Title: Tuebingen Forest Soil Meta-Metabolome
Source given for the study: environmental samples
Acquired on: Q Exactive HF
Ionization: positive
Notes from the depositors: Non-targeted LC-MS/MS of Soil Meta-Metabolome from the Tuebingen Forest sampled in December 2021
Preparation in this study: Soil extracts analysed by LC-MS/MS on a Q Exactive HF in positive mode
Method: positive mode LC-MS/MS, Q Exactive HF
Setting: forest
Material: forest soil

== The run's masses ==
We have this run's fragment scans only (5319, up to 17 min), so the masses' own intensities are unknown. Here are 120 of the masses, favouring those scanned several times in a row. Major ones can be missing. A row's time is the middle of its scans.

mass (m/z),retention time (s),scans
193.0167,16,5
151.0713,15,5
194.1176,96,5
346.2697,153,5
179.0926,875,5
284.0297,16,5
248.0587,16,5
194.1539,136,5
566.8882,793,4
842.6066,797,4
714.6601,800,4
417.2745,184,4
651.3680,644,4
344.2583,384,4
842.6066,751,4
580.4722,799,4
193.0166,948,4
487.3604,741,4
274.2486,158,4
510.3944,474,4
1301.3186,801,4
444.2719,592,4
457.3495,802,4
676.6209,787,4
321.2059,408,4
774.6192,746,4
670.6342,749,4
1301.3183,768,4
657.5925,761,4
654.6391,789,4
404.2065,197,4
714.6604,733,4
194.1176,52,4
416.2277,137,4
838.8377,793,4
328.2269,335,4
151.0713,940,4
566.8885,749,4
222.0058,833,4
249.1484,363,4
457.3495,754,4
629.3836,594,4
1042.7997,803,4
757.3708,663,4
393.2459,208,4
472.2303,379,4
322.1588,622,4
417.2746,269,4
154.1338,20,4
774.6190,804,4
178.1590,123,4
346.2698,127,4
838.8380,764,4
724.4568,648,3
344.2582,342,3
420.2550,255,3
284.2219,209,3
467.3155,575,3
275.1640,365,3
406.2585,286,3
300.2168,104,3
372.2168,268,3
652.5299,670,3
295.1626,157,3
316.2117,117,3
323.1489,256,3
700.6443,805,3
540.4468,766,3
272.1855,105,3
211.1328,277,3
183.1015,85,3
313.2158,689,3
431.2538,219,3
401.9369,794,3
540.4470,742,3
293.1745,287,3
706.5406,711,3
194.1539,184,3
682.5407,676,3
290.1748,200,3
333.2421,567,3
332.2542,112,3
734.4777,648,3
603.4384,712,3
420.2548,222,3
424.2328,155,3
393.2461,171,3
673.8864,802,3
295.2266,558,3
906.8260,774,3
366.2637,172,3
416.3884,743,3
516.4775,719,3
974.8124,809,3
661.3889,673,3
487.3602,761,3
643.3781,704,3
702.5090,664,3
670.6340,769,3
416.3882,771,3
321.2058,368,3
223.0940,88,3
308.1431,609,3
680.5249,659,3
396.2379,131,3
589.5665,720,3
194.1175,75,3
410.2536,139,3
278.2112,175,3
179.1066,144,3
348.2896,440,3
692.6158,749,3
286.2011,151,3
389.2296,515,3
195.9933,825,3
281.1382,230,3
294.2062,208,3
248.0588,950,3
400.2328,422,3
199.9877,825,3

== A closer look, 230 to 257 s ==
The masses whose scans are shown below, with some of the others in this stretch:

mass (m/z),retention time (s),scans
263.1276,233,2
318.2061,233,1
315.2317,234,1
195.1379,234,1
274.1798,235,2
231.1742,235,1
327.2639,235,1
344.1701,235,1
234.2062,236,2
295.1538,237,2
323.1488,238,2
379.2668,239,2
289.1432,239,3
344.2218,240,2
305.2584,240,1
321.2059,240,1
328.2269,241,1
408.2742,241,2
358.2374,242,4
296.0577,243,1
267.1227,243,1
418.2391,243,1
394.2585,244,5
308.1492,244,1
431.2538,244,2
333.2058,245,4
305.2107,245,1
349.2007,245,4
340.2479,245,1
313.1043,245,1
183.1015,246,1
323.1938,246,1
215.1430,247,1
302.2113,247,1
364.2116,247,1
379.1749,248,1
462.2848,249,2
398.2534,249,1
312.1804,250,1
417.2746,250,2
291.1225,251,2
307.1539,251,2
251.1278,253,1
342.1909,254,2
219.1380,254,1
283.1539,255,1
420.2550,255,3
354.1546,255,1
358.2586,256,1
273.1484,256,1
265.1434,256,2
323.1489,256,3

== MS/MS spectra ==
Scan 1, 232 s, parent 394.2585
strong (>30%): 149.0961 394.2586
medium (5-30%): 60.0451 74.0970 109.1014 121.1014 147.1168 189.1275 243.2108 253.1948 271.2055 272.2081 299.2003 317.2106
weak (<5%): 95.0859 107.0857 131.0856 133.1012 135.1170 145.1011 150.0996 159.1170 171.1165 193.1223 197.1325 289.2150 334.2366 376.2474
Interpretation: The ion is C22H36NO5+. Confidence 1.00.
Peaks:
- 60.0451 = C2H6NO+
- 74.0970 = C4H12N+
- 95.0859 = C7H11+
- 107.0857 = C8H11+
- 109.1014 = C8H13+
- 171.1165 = C13H15+
- 189.1275 = C13H17O+
- 193.1223 = C12H17O2+
- 197.1325 = C15H17+
- 243.2108 = C18H27+
- 253.1948 = C19H25+
- 271.2055 = C19H27O+
- 299.2003 = C20H27O2+
- 394.2586 = C22H36NO5+ (precursor)

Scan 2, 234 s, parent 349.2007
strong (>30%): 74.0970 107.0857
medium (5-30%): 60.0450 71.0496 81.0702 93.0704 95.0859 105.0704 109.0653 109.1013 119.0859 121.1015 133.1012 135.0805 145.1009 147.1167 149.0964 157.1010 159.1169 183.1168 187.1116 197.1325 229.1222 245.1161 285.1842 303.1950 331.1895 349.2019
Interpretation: C20H29O5+; most likely C20H28O5 as [M+H]+. No structure assigned. Confidence 0.84.
Peaks:
- 71.0496 = C4H7O+
- 81.0702 = C6H9+
- 93.0704 = C7H9+
- 95.0859 = C7H11+
- 105.0704 = C8H9+
- 107.0857 = C8H11+
- 109.0653 = C7H9O+
- 109.1013 = C8H13+
- 119.0859 = C9H11+
- 135.0805 = C9H11O+
- 157.1010 = C12H13+
- 183.1168 = C14H15+
- 187.1116 = C13H15O+
- 197.1325 = C15H17+
- 229.1222 = C15H17O2+
- 303.1950 = C19H27O3+ loss of CH2O2
- 349.2019 = C20H29O5+ (precursor)

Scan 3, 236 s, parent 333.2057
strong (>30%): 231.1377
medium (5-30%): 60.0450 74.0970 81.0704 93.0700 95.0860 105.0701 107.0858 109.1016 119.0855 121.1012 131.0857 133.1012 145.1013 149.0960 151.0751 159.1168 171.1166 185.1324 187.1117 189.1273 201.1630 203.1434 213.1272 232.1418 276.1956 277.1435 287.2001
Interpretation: C20H29O4+; most likely C20H28O4 as [M+H]+. No structure assigned. Confidence 0.86.
Peaks:
- 81.0704 = C6H9+
- 93.0700 = C7H9+
- 95.0860 = C7H11+
- 105.0701 = C8H9+
- 107.0858 = C8H11+
- 109.1016 = C8H13+
- 119.0855 = C9H11+
- 151.0751 = C9H11O2+
- 171.1166 = C13H15+
- 185.1324 = C14H17+
- 187.1117 = C13H15O+
- 189.1273 = C13H17O+
- 203.1434 = C14H19O+
- 213.1272 = C15H17O+
- 231.1377 = C15H19O2+
- 277.1435 = C16H21O4+ loss of C4H8
- 287.2001 = C19H27O2+ loss of CH2O2

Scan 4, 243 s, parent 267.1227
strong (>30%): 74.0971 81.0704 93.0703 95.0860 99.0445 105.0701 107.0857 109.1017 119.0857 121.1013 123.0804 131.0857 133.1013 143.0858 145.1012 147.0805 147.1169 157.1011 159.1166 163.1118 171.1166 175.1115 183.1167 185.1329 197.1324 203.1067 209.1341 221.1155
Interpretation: C14H19O5+; most likely C14H18O5 as [M+H]+. No structure assigned. Confidence 0.84.
Peaks:
- 81.0704 = C6H9+
- 93.0703 = C7H9+
- 95.0860 = C7H11+
- 99.0445 = C5H7O2+
- 105.0701 = C8H9+
- 107.0857 = C8H11+
- 109.1017 = C8H13+
- 119.0857 = C9H11+
- 123.0804 = C8H11O+
- 143.0858 = C11H11+
- 147.0805 = C10H11O+
- 157.1011 = C12H13+
- 163.1118 = C11H15O+
- 171.1166 = C13H15+ loss of CH4O5
- 175.1115 = C12H15O+ loss of C2H4O4
- 203.1067 = C13H15O2+ loss of CH2O2 + H2O

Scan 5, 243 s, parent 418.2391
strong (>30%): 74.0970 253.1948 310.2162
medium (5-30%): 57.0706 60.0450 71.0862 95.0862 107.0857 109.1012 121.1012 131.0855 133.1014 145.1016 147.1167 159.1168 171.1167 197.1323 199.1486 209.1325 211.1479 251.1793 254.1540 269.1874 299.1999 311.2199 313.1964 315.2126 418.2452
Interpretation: Small ions: 171.1167 C13H15+, 109.1012 C8H13+, 107.0857 C8H11+, 74.0970 C4H12N+.

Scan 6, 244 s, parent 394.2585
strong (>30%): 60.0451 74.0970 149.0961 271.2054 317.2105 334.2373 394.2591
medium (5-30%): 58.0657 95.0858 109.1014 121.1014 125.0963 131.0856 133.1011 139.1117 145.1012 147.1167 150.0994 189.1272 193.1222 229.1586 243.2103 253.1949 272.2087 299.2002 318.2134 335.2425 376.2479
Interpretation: The ion is C22H36NO5+. Confidence 1.00. Class: Prenol lipids.
Peaks:
- 58.0657 = C3H8N+
- 60.0451 = C2H6NO+
- 74.0970 = C4H12N+
- 95.0858 = C7H11+
- 109.1014 = C8H13+
- 125.0963 = C8H13O+
- 139.1117 = C9H15O+
- 189.1272 = C13H17O+
- 193.1222 = C12H17O2+
- 229.1586 = C16H21O+
- 243.2103 = C18H27+
- 253.1949 = C19H25+
- 271.2054 = C19H27O+
- 299.2002 = C20H27O2+
- 334.2373 = C20H32NO3+ loss of C2H4O2
- 376.2479 = C22H34NO4+ loss of H2O
- 394.2591 = C22H36NO5+ (precursor)

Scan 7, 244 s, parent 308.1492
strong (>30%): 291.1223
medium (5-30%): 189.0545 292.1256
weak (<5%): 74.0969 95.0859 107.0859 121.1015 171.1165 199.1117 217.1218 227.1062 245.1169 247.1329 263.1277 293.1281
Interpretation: C16H22NO5+; most likely C16H18O5 as [M+NH4]+. No structure assigned. Confidence 0.97.
Peaks:
- 189.0545 = C11H9O3+
- 291.1223 = C16H19O5+ loss of NH3

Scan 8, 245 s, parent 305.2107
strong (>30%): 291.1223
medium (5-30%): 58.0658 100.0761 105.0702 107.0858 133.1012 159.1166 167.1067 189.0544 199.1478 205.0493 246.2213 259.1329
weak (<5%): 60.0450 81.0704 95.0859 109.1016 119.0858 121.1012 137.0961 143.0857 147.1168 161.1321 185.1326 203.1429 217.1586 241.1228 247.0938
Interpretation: Ion formula probably C19H29O3+. Much of the strong signal is not assigned to this ion.

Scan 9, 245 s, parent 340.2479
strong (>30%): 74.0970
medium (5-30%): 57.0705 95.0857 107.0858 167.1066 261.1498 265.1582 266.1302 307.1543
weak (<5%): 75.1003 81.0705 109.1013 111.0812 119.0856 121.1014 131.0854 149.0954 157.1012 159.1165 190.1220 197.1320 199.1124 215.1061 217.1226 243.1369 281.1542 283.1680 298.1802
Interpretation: The ion is C19H34NO4+. Confidence 1.00.
Peaks:
- 57.0705 = C4H9+
- 95.0857 = C7H11+
- 107.0858 = C8H11+
- 167.1066 = C10H15O2+

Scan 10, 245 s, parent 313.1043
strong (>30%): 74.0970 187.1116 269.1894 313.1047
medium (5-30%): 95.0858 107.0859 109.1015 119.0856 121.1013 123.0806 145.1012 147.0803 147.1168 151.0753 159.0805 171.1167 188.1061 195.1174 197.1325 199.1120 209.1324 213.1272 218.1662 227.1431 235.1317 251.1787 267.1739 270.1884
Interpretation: Appears at about the same time as scan 7, and together they fit one molecule, C16H18O5, as [M+NH4]+ there and [M+Na]+ here. That would make the ion C16H18NaO5+.
Peaks:
- 95.0858 = C7H11+
- 107.0859 = C8H11+
- 109.1015 = C8H13+
- 119.0856 = C9H11+
- 123.0806 = C8H11O+
- 147.0803 = C10H11O+
- 151.0753 = C9H11O2+
- 159.0805 = C11H11O+
- 171.1167 = C13H15+
- 187.1116 = C13H15O+
- 195.1174 = C15H15+
- 199.1120 = C14H15O+
- 313.1047 = C16H18NaO5+ (precursor)

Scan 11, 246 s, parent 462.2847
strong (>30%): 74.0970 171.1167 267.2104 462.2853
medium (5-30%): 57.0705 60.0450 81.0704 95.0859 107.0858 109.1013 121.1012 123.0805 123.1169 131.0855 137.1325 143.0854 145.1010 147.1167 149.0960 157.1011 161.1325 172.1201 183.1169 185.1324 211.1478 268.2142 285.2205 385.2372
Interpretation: The ion is C26H40NO6+. Confidence 0.99.
Peaks:
- 57.0705 = C4H9+
- 81.0704 = C6H9+
- 95.0859 = C7H11+
- 107.0858 = C8H11+
- 109.1013 = C8H13+
- 123.0805 = C8H11O+
- 137.1325 = C10H17+
- 143.0854 = C11H11+
- 157.1011 = C12H13+
- 161.1325 = C12H17+
- 171.1167 = C13H15+
- 183.1169 = C14H15+
- 185.1324 = C14H17+
- 211.1478 = C16H19+
- 267.2104 = C20H27+
- 385.2372 = C24H33O4+ loss of C2H7NO2
- 462.2853 = C26H40NO6+ (precursor)

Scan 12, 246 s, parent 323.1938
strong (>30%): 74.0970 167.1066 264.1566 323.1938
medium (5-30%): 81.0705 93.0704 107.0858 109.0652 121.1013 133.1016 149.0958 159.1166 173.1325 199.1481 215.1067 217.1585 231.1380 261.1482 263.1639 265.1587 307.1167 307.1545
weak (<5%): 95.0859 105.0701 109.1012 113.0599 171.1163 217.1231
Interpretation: Ion formula probably C15H28N2NaO4+. This ion alone may not settle the call. Confidence 0.86.
Peaks:
- 74.0970 = C4H12N+
- 81.0705 = C6H9+
- 93.0704 = C7H9+
- 95.0859 = C7H11+
- 105.0701 = C8H9+
- 107.0858 = C8H11+
- 109.0652 = C7H9O+
- 109.1012 = C8H13+
- 113.0599 = C6H9O2+
- 167.1066 = C10H15O2+
- 171.1163 = C13H15+
- 217.1231 = C14H17O2+
- 231.1380 = C15H19O2+
- 264.1566 = C13H23NNaO3+ loss of C2H5NO
- 323.1938 = C15H28N2NaO4+ (precursor)

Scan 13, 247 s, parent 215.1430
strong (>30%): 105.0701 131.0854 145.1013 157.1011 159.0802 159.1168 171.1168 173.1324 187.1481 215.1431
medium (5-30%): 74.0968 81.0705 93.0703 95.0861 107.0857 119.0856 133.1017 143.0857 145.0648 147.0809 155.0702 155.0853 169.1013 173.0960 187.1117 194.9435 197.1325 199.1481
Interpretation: The ion is C15H19O+. Confidence 1.00.
Peaks:
- 81.0705 = C6H9+
- 93.0703 = C7H9+
- 95.0861 = C7H11+
- 105.0701 = C8H9+
- 107.0857 = C8H11+
- 119.0856 = C9H11+ loss of C6H8O
- 143.0857 = C11H11+ loss of C4H8O
- 145.0648 = C10H9O+ loss of C5H10
- 147.0809 = C10H11O+ loss of C5H8
- 155.0853 = C12H11+ loss of C3H8O
- 157.1011 = C12H13+ loss of C3H6O
- 159.0802 = C11H11O+ loss of C4H8
- 169.1013 = C13H13+ loss of C2H6O
- 171.1168 = C13H15+ loss of C2H4O
- 173.0960 = C12H13O+ loss of C3H6
- 187.1117 = C13H15O+ loss of C2H4
- 187.1481 = C14H19+ loss of CO
- 197.1325 = C15H17+ loss of H2O
- 215.1431 = C15H19O+ (precursor)

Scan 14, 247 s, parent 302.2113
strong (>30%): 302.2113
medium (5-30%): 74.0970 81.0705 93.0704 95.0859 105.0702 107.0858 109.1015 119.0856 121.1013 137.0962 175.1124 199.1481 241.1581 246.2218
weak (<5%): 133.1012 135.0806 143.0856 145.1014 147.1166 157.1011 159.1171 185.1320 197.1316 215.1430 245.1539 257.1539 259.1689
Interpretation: Ion formula probably C19H28NO2+. Confidence 0.75.
Ranked candidates for C19H27NO2 [M+H]+:
- CC12CC=C(O)CC1=CCC1C2CCC2(C)C(N)C(=O)CC12: 0.10
- CC12C=CC(N)=CC1CCC1C2CCC2(C)C(O)C(=O)CC12: 0.08
- something else: 0.82
Peaks:
- 74.0970 = C4H12N+
- 81.0705 = C6H9+
- 93.0704 = C7H9+
- 95.0859 = C7H11+
- 105.0702 = C8H9+
- 107.0858 = C8H11+
- 109.1015 = C8H13+
- 119.0856 = C9H11+
- 135.0806 = C9H11O+
- 137.0962 = C9H13O+
- 143.0856 = C11H11+
- 157.1011 = C12H13+
- 175.1124 = C12H15O+
- 185.1320 = C14H17+
- 199.1481 = C15H19+
- 215.1430 = C15H19O+ loss of C4H9NO
- 241.1581 = C17H21O+ loss of C2H7NO
- 245.1539 = C16H21O2+ loss of C3H7N
- 246.2218 = C17H28N+ loss of C2O2
- 257.1539 = C17H21O2+ loss of C2H7N
- 259.1689 = C17H23O2+ loss of C2H5N
- 302.2113 = C19H28NO2+ (precursor)

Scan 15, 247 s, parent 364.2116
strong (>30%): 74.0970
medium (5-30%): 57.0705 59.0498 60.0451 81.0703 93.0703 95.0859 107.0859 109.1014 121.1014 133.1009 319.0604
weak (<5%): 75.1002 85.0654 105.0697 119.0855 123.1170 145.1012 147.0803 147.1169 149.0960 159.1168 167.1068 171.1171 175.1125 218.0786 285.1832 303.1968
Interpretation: The ion is C20H30NO5+. Confidence 0.98.
Peaks:
- 57.0705 = C4H9+
- 59.0498 = C3H7O+
- 81.0703 = C6H9+
- 93.0703 = C7H9+
- 95.0859 = C7H11+
- 107.0859 = C8H11+
- 109.1014 = C8H13+
- 119.0855 = C9H11+
- 167.1068 = C10H15O2+

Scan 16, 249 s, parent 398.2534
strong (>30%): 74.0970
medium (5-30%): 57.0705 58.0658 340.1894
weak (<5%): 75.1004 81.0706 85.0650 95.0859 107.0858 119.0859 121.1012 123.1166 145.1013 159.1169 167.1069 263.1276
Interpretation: Ion formula probably C21H36NO6+. Confidence 0.63.
Peaks:
- 57.0705 = C4H9+
- 107.0858 = C8H11+
- 167.1069 = C10H15O2+

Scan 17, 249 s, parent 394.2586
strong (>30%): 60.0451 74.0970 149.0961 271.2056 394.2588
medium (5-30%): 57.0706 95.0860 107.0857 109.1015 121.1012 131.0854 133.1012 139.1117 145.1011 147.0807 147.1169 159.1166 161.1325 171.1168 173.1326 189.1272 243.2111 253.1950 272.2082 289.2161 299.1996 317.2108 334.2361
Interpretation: The ion is C22H36NO5+. Confidence 1.00. Class: Prenol lipids.
Peaks:
- 57.0706 = C4H9+
- 60.0451 = C2H6NO+
- 74.0970 = C4H12N+
- 95.0860 = C7H11+
- 107.0857 = C8H11+
- 109.1015 = C8H13+
- 139.1117 = C9H15O+
- 147.0807 = C10H11O+
- 161.1325 = C12H17+
- 171.1168 = C13H15+
- 189.1272 = C13H17O+
- 243.2111 = C18H27+
- 253.1950 = C19H25+
- 271.2056 = C19H27O+
- 289.2161 = C19H29O2+
- 317.2108 = C20H29O3+ loss of C2H7NO2
- 394.2588 = C22H36NO5+ (precursor)

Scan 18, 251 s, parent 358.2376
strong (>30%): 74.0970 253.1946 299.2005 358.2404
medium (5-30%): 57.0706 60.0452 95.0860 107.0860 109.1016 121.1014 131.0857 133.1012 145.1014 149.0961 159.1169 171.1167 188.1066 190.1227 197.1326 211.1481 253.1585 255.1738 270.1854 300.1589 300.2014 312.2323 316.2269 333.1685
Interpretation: The ion is C22H32NO3+. Confidence 0.96.
Peaks:
- 57.0706 = C4H9+
- 60.0452 = C2H6NO+
- 74.0970 = C4H12N+
- 95.0860 = C7H11+
- 107.0860 = C8H11+
- 109.1016 = C8H13+
- 171.1167 = C13H15+
- 188.1066 = C12H14NO+
- 190.1227 = C12H16NO+
- 197.1326 = C15H17+
- 211.1481 = C16H19+
- 253.1585 = C18H21O+
- 253.1946 = C19H25+
- 255.1738 = C18H23O+
- 270.1854 = C18H24NO+ loss of C4H8O2
- 299.2005 = C20H27O2+ loss of C2H5NO
- 312.2323 = C21H30NO+ loss of CH2O2
- 316.2269 = C20H30NO2+ loss of C2H2O
- 358.2404 = C22H32NO3+ (precursor)

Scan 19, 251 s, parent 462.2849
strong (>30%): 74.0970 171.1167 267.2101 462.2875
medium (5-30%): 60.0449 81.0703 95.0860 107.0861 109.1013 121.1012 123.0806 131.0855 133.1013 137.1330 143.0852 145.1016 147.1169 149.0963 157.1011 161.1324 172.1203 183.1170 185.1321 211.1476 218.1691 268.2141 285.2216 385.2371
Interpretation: The ion is C26H40NO6+. Confidence 0.99.
Peaks:
- 81.0703 = C6H9+
- 95.0860 = C7H11+
- 107.0861 = C8H11+
- 109.1013 = C8H13+
- 123.0806 = C8H11O+
- 137.1330 = C10H17+
- 143.0852 = C11H11+
- 157.1011 = C12H13+
- 161.1324 = C12H17+
- 171.1167 = C13H15+
- 183.1170 = C14H15+
- 185.1321 = C14H17+
- 211.1476 = C16H19+
- 285.2216 = C20H29O+
- 385.2371 = C24H33O4+ loss of C2H7NO2
- 462.2875 = C26H40NO6+ (precursor)

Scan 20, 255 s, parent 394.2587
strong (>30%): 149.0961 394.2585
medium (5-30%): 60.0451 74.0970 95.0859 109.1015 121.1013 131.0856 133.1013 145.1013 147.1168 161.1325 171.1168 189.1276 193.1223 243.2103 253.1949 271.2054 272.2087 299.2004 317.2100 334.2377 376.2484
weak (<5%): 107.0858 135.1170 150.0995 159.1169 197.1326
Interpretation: The ion is C22H36NO5+. Confidence 1.00.
Peaks:
- 60.0451 = C2H6NO+
- 74.0970 = C4H12N+
- 95.0859 = C7H11+
- 107.0858 = C8H11+
- 109.1015 = C8H13+
- 161.1325 = C12H17+
- 171.1168 = C13H15+
- 189.1276 = C13H17O+
- 193.1223 = C12H17O2+
- 197.1326 = C15H17+
- 243.2103 = C18H27+
- 253.1949 = C19H25+
- 271.2054 = C19H27O+
- 299.2004 = C20H27O2+
- 334.2377 = C20H32NO3+ loss of C2H4O2
- 376.2484 = C22H34NO4+ loss of H2O
- 394.2585 = C22H36NO5+ (precursor)

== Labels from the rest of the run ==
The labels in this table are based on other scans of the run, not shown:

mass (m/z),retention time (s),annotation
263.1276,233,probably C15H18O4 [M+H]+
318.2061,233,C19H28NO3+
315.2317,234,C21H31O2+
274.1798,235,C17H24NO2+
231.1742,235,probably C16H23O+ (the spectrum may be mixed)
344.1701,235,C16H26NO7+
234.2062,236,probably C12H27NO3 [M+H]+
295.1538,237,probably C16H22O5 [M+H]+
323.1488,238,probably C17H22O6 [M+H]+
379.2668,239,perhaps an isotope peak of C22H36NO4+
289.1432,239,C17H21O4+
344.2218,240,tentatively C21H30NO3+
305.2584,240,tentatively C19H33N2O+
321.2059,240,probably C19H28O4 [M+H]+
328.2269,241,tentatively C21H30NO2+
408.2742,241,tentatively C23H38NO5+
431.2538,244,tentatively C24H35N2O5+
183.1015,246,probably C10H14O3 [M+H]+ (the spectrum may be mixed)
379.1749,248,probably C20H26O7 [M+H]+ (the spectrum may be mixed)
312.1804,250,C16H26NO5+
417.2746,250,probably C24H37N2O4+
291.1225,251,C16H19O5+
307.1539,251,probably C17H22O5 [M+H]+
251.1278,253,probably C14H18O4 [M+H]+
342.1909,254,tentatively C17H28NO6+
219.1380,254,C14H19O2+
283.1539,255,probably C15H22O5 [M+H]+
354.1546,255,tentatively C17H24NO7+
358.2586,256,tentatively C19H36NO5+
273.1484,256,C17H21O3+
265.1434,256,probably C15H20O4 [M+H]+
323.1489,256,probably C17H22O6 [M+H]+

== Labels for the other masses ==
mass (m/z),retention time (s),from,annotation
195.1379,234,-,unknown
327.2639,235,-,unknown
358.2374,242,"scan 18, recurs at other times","C22H32NO3+ (perhaps background, or a peak's tail)"
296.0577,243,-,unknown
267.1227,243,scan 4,probably C14H18O5 [M+H]+
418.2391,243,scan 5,unknown
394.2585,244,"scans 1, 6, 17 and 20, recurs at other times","C22H36NO5+ (perhaps background, or a peak's tail)"
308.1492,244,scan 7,probably C16H18O5 [M+NH4]+
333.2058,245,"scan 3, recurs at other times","probably C20H28O4 [M+H]+ (perhaps background, or a peak's tail)"
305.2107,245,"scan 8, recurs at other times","tentatively C19H29O3+ (the spectrum may be mixed) (perhaps background, or a peak's tail)"
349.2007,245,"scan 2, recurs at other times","probably C20H28O5 [M+H]+ (perhaps background, or a peak's tail)"
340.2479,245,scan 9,C19H34NO4+
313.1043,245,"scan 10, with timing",probably [M+Na]+ of the molecule that gives 308.1492 (C16H18O5)
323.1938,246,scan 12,tentatively C15H28N2NaO4+
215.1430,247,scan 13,C15H19O+
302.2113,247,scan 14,tentatively C19H28NO2+
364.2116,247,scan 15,C20H30NO5+
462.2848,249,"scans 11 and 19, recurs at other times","C26H40NO6+ (perhaps background, or a peak's tail)"
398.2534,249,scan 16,tentatively C21H36NO6+
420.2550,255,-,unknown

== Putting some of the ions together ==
- At 244 s, 2 masses probably come from one molecule, C16H18O5: 308.1492 [M+NH4]+ and 313.1043 [M+Na]+.